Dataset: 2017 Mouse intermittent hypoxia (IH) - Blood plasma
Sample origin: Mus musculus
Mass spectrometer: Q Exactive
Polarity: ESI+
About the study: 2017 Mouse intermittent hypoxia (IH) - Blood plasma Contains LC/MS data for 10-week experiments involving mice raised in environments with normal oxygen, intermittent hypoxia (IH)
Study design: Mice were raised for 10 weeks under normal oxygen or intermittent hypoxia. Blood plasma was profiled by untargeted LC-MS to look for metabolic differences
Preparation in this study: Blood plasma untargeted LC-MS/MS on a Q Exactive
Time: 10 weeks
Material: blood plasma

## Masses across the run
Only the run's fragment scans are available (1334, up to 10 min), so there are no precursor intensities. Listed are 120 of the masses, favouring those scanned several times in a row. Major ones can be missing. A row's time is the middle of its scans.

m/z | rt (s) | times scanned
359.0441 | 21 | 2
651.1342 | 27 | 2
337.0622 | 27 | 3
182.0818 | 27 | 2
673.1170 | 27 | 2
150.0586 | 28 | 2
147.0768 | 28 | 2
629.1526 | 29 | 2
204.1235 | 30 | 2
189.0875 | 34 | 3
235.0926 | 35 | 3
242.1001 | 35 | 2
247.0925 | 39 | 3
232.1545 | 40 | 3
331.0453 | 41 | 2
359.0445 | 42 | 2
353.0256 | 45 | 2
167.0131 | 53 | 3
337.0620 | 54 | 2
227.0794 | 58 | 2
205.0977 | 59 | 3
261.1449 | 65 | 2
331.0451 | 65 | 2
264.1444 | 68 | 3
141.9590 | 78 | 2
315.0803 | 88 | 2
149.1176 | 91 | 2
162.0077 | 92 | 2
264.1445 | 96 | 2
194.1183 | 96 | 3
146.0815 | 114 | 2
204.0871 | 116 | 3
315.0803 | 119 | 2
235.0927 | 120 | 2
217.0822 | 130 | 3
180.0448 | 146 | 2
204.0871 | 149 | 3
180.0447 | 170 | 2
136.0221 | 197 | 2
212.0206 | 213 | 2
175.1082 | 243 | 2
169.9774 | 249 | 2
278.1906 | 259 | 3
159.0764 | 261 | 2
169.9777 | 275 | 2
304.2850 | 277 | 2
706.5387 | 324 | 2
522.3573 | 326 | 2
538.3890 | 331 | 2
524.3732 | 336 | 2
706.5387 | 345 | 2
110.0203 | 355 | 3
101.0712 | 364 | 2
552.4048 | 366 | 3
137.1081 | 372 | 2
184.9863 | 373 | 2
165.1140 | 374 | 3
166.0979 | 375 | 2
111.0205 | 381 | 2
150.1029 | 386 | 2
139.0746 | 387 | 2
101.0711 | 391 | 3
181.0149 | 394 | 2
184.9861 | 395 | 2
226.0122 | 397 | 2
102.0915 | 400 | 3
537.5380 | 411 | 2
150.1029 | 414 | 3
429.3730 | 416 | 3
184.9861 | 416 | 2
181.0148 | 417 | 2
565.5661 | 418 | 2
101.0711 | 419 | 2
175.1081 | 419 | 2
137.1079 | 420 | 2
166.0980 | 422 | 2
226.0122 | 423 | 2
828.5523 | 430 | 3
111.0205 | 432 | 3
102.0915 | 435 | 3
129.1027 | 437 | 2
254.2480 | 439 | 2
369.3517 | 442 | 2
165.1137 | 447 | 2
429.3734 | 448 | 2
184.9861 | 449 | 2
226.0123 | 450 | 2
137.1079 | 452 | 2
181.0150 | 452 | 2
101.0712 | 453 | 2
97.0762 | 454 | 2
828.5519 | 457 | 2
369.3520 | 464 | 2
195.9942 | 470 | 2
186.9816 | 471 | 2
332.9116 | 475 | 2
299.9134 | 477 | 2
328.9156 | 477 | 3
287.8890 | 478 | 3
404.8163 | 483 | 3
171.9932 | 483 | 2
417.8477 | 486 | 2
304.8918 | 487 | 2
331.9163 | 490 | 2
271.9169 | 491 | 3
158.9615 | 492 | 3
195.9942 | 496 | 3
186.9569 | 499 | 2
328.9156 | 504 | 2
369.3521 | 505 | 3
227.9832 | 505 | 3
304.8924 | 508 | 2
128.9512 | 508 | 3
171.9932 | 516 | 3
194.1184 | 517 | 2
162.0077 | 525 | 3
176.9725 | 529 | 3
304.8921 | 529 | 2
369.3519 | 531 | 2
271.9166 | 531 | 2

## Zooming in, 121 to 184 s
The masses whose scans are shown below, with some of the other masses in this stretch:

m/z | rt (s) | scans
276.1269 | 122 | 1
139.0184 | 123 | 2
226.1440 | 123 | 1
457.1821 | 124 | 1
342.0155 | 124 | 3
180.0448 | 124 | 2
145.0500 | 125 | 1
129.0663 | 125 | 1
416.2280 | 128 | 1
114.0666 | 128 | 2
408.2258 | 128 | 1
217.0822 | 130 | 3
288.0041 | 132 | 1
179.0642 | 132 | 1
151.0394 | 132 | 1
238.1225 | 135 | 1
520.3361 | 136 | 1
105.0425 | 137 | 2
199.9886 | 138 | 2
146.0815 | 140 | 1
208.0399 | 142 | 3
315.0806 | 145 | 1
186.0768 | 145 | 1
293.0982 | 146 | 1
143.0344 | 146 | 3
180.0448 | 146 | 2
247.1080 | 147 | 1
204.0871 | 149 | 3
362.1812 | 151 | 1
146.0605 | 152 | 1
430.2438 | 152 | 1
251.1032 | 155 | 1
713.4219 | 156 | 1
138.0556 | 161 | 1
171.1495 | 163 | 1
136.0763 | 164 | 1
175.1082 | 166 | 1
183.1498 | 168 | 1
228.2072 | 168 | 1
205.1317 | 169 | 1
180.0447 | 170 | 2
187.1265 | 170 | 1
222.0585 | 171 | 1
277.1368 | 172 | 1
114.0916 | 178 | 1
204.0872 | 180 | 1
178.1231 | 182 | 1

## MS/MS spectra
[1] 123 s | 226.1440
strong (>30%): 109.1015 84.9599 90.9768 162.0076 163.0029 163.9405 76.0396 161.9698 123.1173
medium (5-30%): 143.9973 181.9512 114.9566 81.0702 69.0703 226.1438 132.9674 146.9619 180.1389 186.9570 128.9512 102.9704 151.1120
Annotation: Likely formula C12H19NO3 ([M+H]+, ion C12H20NO3+). Some main peaks are unassigned, so the spectrum may be mixed.

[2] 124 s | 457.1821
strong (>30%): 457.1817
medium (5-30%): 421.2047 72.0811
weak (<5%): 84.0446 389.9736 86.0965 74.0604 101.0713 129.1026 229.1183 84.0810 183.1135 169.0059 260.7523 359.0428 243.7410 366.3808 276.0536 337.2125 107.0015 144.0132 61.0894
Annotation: Mass differences fit HCl to 421.2047. Fragments with one fitting formula: 129.1026 C6H13N2O+, 101.0713 C4H9N2O+, 86.0965 C5H12N+, 84.0810 C5H10N+, 84.0446 C4H6NO+, 74.0604 C3H8NO+, 72.0811 C4H10N+. Possible markers: 86.0965 (leucine or isoleucine immonium), 84.0810 (lysine or pipecolate immonium), 84.0446 (glutamate or glutamine fragment). No formula scored well. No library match.

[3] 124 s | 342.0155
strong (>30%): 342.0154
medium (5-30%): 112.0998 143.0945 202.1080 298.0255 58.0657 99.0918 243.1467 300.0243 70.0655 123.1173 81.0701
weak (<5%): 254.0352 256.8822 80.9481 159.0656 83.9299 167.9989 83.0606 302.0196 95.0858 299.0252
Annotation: Mass differences fit CO2 to 298.0255. Fragments with one fitting formula: 123.1173 C9H15+, 99.0918 C5H11N2+, 95.0858 C7H11+, 83.0606 C4H7N2+, 81.0701 C6H9+, 70.0655 C4H8N+, 58.0657 C3H8N+. Possible markers: 70.0655 (proline immonium). No formula scored well. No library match.

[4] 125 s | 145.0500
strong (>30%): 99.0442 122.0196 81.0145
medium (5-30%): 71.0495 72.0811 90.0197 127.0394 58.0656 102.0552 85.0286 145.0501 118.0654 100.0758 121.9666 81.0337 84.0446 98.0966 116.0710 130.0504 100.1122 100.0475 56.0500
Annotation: The ion is C6H9O4+. Some main peaks are unassigned, so the spectrum may be mixed.

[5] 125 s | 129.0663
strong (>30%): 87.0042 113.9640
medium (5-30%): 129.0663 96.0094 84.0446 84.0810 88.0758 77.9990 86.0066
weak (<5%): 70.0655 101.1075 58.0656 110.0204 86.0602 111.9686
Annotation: The ion is C5H9N2O2+. This ion alone may not settle the call. Some main peaks are unassigned, so the spectrum may be mixed.

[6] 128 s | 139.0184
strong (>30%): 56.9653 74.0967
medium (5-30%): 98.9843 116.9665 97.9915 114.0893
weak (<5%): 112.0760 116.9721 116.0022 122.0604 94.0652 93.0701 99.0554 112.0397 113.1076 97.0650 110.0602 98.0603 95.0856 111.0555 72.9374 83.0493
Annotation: Likely inorganic or metal-containing ion. This scan alone may not settle the call.

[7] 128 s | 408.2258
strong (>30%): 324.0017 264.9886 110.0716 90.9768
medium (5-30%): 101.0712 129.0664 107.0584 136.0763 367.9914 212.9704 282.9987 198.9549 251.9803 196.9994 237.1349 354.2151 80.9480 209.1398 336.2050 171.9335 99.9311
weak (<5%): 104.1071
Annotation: Fragments with one fitting formula: 136.0763 C8H10NO+, 129.0664 C5H9N2O2+, 110.0716 C5H8N3+, 101.0712 C4H9N2O+. Possible markers: 110.0716 (histidine immonium). No formula scored well. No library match.

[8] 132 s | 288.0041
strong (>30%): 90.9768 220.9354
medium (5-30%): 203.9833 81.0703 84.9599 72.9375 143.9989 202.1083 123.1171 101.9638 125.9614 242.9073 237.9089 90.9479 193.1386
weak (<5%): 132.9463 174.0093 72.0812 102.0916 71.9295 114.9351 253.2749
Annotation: Likely inorganic or metal-containing ion. This scan alone may not settle the call.

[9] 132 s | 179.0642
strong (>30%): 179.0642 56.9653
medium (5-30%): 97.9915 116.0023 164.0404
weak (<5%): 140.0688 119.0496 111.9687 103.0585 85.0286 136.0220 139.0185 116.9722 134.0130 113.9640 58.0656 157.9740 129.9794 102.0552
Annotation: Ion formula probably C9H11N2S+. This spectrum alone may not be enough to confirm it.

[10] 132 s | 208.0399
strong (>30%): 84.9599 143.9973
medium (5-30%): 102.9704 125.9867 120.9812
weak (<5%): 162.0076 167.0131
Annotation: Probably not a sample metabolite as such: calcium adduct ion, CaC7H10N3O2+.

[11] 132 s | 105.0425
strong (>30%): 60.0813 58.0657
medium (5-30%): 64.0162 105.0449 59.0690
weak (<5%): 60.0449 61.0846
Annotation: The ion is C4H6N2Na+. This ion alone may not settle the call.

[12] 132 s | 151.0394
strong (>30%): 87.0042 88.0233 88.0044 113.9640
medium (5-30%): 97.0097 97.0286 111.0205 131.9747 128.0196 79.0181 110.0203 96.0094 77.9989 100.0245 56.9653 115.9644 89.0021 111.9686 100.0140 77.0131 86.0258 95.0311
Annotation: Fragments with one fitting formula: 97.0286 C5H5O2+, 79.0181 C5H3O+. No formula scored well. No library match.

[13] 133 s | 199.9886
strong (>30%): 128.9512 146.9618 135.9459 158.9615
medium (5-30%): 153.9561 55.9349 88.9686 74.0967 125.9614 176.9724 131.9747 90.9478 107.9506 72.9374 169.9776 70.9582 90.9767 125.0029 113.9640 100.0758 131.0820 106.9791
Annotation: Likely inorganic or metal-containing ion.

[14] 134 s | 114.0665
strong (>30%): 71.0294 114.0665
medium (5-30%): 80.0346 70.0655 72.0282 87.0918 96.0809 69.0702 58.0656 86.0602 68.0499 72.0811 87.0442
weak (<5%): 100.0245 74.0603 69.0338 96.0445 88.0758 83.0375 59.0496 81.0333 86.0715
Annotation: Ion formula probably C4H8N3O+. This spectrum alone may not be enough to confirm it. Some main peaks are unassigned, so the spectrum may be mixed.

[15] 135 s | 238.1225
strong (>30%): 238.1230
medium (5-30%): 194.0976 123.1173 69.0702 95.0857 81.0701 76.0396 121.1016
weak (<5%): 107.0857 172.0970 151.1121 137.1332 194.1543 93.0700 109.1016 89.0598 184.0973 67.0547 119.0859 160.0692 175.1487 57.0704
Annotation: Ion formula probably C16H16NO+. This scan alone may not settle the call.

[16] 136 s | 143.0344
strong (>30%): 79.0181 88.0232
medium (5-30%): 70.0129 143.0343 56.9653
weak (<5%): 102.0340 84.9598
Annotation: Ion formula probably C6H7O4+. This scan alone may not settle the call.
Peak formulas, by exact mass:
- 143.0343 precursor
- 79.0181 C5H3O+

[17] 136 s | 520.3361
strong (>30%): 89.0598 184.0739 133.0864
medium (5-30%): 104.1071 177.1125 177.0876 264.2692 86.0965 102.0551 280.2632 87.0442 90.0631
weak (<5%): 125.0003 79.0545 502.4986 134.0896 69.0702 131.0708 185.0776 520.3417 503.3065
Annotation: Fragments with one fitting formula: 133.0864 C6H13O3+, 104.1071 C5H14NO+, 102.0551 C4H8NO2+, 89.0598 C4H9O2+, 87.0442 C4H7O2+, 86.0965 C5H12N+. Possible markers: 133.0864 (polyethylene glycol unit), 104.1071 (choline), 89.0598 (polyethylene glycol unit). No formula scored well. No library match.

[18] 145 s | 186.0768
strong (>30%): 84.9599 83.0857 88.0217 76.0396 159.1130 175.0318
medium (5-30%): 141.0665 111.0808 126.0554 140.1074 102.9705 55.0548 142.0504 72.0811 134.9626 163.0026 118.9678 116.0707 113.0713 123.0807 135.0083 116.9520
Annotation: Ion formula probably C8H12NO4+. This ion alone may not settle the call. Some main peaks are unassigned, so the spectrum may be mixed.

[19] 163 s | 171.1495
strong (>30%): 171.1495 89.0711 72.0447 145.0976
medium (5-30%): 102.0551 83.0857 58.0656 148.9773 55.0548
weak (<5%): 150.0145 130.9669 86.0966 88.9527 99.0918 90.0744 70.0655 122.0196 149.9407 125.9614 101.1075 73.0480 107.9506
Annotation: Likely formula C9H18N2O ([M+H]+, ion C9H19N2O+).
Peak formulas, by exact mass:
- 171.1495 precursor
- 89.0711 C3H9N2O+
- 86.0966 C5H12N+
- 83.0857 C6H11+
- 72.0447 C3H6NO+
- 58.0656 C3H8N+
- 55.0548 C4H7+
Chance of each structure for C9H18N2O [M+H]+:
- 15% 3-Cyclohexyl-1,1-dimethylurea, CN(C)C(=O)NC1CCCCC1
- 85% something else

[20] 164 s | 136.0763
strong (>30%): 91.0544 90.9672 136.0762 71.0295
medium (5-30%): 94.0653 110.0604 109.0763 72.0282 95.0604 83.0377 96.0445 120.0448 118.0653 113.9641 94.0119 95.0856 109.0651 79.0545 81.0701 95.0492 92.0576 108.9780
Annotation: The ion is C8H10NO+.
Peak formulas, by exact mass:
- 136.0762 precursor
- 120.0448 C7H6NO+
- 118.0653 C8H8N+
- 110.0604 C6H8NO+
- 109.0651 C7H9O+
- 96.0445 C5H6NO+
- 95.0492 C6H7O+
- 94.0653 C6H8N+
- 91.0544 C7H7+
- 81.0701 C6H9+
- 79.0545 C6H7+

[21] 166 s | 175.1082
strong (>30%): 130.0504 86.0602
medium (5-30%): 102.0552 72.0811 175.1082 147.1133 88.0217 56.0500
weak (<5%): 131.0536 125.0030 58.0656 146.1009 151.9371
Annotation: The ion is C7H15N2O3+. Likely class: Carboxylic acids and derivatives.
Peak formulas, by exact mass:
- 175.1082 precursor
- 147.1133 C6H15N2O2+
- 130.0504 C5H8NO3+
- 102.0552 C4H8NO2+
- 86.0602 C4H8NO+
- 72.0811 C4H10N+
- 58.0656 C3H8N+
- 56.0500 C3H6N+

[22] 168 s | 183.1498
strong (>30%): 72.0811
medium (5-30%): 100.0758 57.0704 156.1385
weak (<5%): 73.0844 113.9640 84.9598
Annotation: The ion is C10H19N2O+.
Peak formulas, by exact mass:
- 156.1385 C9H18NO+
- 100.0758 C5H10NO+
- 72.0811 C4H10N+
- 57.0704 C4H9+

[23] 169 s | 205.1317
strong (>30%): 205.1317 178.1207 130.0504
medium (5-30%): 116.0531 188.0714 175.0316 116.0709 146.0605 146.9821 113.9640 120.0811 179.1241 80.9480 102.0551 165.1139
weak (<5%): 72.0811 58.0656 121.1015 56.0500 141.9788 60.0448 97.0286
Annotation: Likely formula C10H18N2O ([M+Na]+, ion C10H18N2NaO+). This ion alone may not settle the call.
Peak formulas, by exact mass:
- 205.1317 precursor
- 178.1207 C9H17NNaO+
- 121.1015 C9H13+
- 120.0811 C8H10N+
- 72.0811 C4H10N+
- 60.0448 C2H6NO+
- 58.0656 C3H8N+
- 56.0500 C3H6N+

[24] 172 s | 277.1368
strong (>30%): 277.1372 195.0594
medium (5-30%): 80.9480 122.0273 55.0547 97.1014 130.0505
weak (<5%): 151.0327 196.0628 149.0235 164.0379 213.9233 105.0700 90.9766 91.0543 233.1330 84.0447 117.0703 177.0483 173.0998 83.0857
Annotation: Ion formula probably C15H21N2OS+.
Peak formulas, by exact mass:
- 277.1372 precursor
- 195.0594 C9H11N2OS+
- 151.0327 C7H7N2S+
- 105.0700 C8H9+
- 97.1014 C7H13+
- 55.0547 C4H7+
Chance of each structure for C15H20N2OS [M+H]+:
- 38% 2-(2-cyclohexylsulfanylbenzimidazol-1-yl)ethanol, OCCn1c(SC2CCCCC2)nc2ccccc21
- 62% something else

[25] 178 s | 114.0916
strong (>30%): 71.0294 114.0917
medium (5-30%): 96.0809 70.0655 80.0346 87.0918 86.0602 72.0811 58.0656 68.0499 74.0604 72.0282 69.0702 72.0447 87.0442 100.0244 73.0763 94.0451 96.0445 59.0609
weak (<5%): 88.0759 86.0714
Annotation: Likely formula C6H11NO ([M+H]+, ion C6H12NO+).

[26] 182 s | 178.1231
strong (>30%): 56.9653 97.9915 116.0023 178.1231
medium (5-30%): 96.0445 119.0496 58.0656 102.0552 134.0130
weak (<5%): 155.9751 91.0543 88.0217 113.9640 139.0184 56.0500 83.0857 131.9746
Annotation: Ion formula probably C11H16NO+. This spectrum alone may not be enough to confirm it. Some main peaks are unassigned, so the spectrum may be mixed.

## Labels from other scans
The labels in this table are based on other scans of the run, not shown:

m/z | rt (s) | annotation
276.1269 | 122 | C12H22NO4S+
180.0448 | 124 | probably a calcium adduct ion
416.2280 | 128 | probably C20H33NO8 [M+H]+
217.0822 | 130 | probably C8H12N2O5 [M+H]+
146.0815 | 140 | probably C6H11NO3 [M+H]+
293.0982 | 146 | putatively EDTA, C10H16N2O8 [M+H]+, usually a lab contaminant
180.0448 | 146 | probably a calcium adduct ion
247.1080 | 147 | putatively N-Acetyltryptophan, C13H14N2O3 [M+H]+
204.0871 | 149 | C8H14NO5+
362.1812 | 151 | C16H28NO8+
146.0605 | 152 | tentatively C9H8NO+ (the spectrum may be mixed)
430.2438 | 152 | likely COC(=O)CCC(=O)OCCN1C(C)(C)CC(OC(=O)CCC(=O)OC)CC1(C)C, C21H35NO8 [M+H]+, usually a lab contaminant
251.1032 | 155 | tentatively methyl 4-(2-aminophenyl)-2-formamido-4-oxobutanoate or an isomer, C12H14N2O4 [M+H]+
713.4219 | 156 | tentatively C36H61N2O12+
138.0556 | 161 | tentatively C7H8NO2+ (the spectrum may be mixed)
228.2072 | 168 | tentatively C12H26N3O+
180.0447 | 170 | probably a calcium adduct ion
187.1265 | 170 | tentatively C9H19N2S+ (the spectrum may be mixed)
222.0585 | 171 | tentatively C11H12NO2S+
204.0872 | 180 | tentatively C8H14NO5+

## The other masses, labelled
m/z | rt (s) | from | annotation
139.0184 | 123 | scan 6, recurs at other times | probably an inorganic or metal-containing ion (perhaps background, or a peak's tail)
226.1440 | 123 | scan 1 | probably C12H19NO3 [M+H]+ (the spectrum may be mixed)
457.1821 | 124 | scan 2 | unassigned
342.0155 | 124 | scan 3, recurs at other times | unassigned (perhaps background, or a peak's tail)
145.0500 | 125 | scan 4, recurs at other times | probably C6H9O4+ (the spectrum may be mixed) (perhaps background, or a peak's tail)
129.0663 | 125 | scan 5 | probably C5H9N2O2+ (the spectrum may be mixed)
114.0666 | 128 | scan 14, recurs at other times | tentatively C4H8N3O+ (the spectrum may be mixed) (perhaps background, or a peak's tail)
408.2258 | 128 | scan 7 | unassigned
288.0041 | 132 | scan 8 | probably an inorganic or metal-containing ion
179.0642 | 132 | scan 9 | tentatively C9H11N2S+
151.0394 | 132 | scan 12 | unassigned
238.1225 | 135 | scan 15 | tentatively C16H16NO+
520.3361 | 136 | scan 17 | unassigned
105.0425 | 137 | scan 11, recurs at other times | probably C4H6N2Na+ (perhaps background, or a peak's tail)
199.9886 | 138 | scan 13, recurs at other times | probably an inorganic or metal-containing ion (perhaps background, or a peak's tail)
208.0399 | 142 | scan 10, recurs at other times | probably a calcium adduct ion (perhaps background, or a peak's tail)
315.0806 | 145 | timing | probably [M+Na]+ of the molecule that gives 293.0982 (putatively EDTA), usually a lab contaminant
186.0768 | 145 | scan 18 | tentatively C8H12NO4+ (the spectrum may be mixed)
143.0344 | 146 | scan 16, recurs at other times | tentatively C6H7O4+ (perhaps background, or a peak's tail)
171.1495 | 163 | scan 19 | probably C9H18N2O [M+H]+
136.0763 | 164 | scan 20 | C8H10NO+
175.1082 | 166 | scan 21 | C7H15N2O3+
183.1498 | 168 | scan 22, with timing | probably [M+H]+ of the molecule that gives 205.1317 (C10H18N2O)
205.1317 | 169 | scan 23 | probably C10H18N2O [M+Na]+
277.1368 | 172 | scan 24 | tentatively C15H21N2OS+
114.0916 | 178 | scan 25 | probably C6H11NO [M+H]+
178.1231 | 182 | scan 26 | tentatively C11H16NO+ (the spectrum may be mixed)

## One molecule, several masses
- At 146 s, 2 masses probably come from one molecule, putatively EDTA (C10H16N2O8), usually a lab contaminant: 293.0982 [M+H]+ and 315.0806 [M+Na]+.
- At 169 s, 2 masses probably come from one molecule, C10H18N2O: 205.1317 [M+Na]+ and 183.1498 [M+H]+.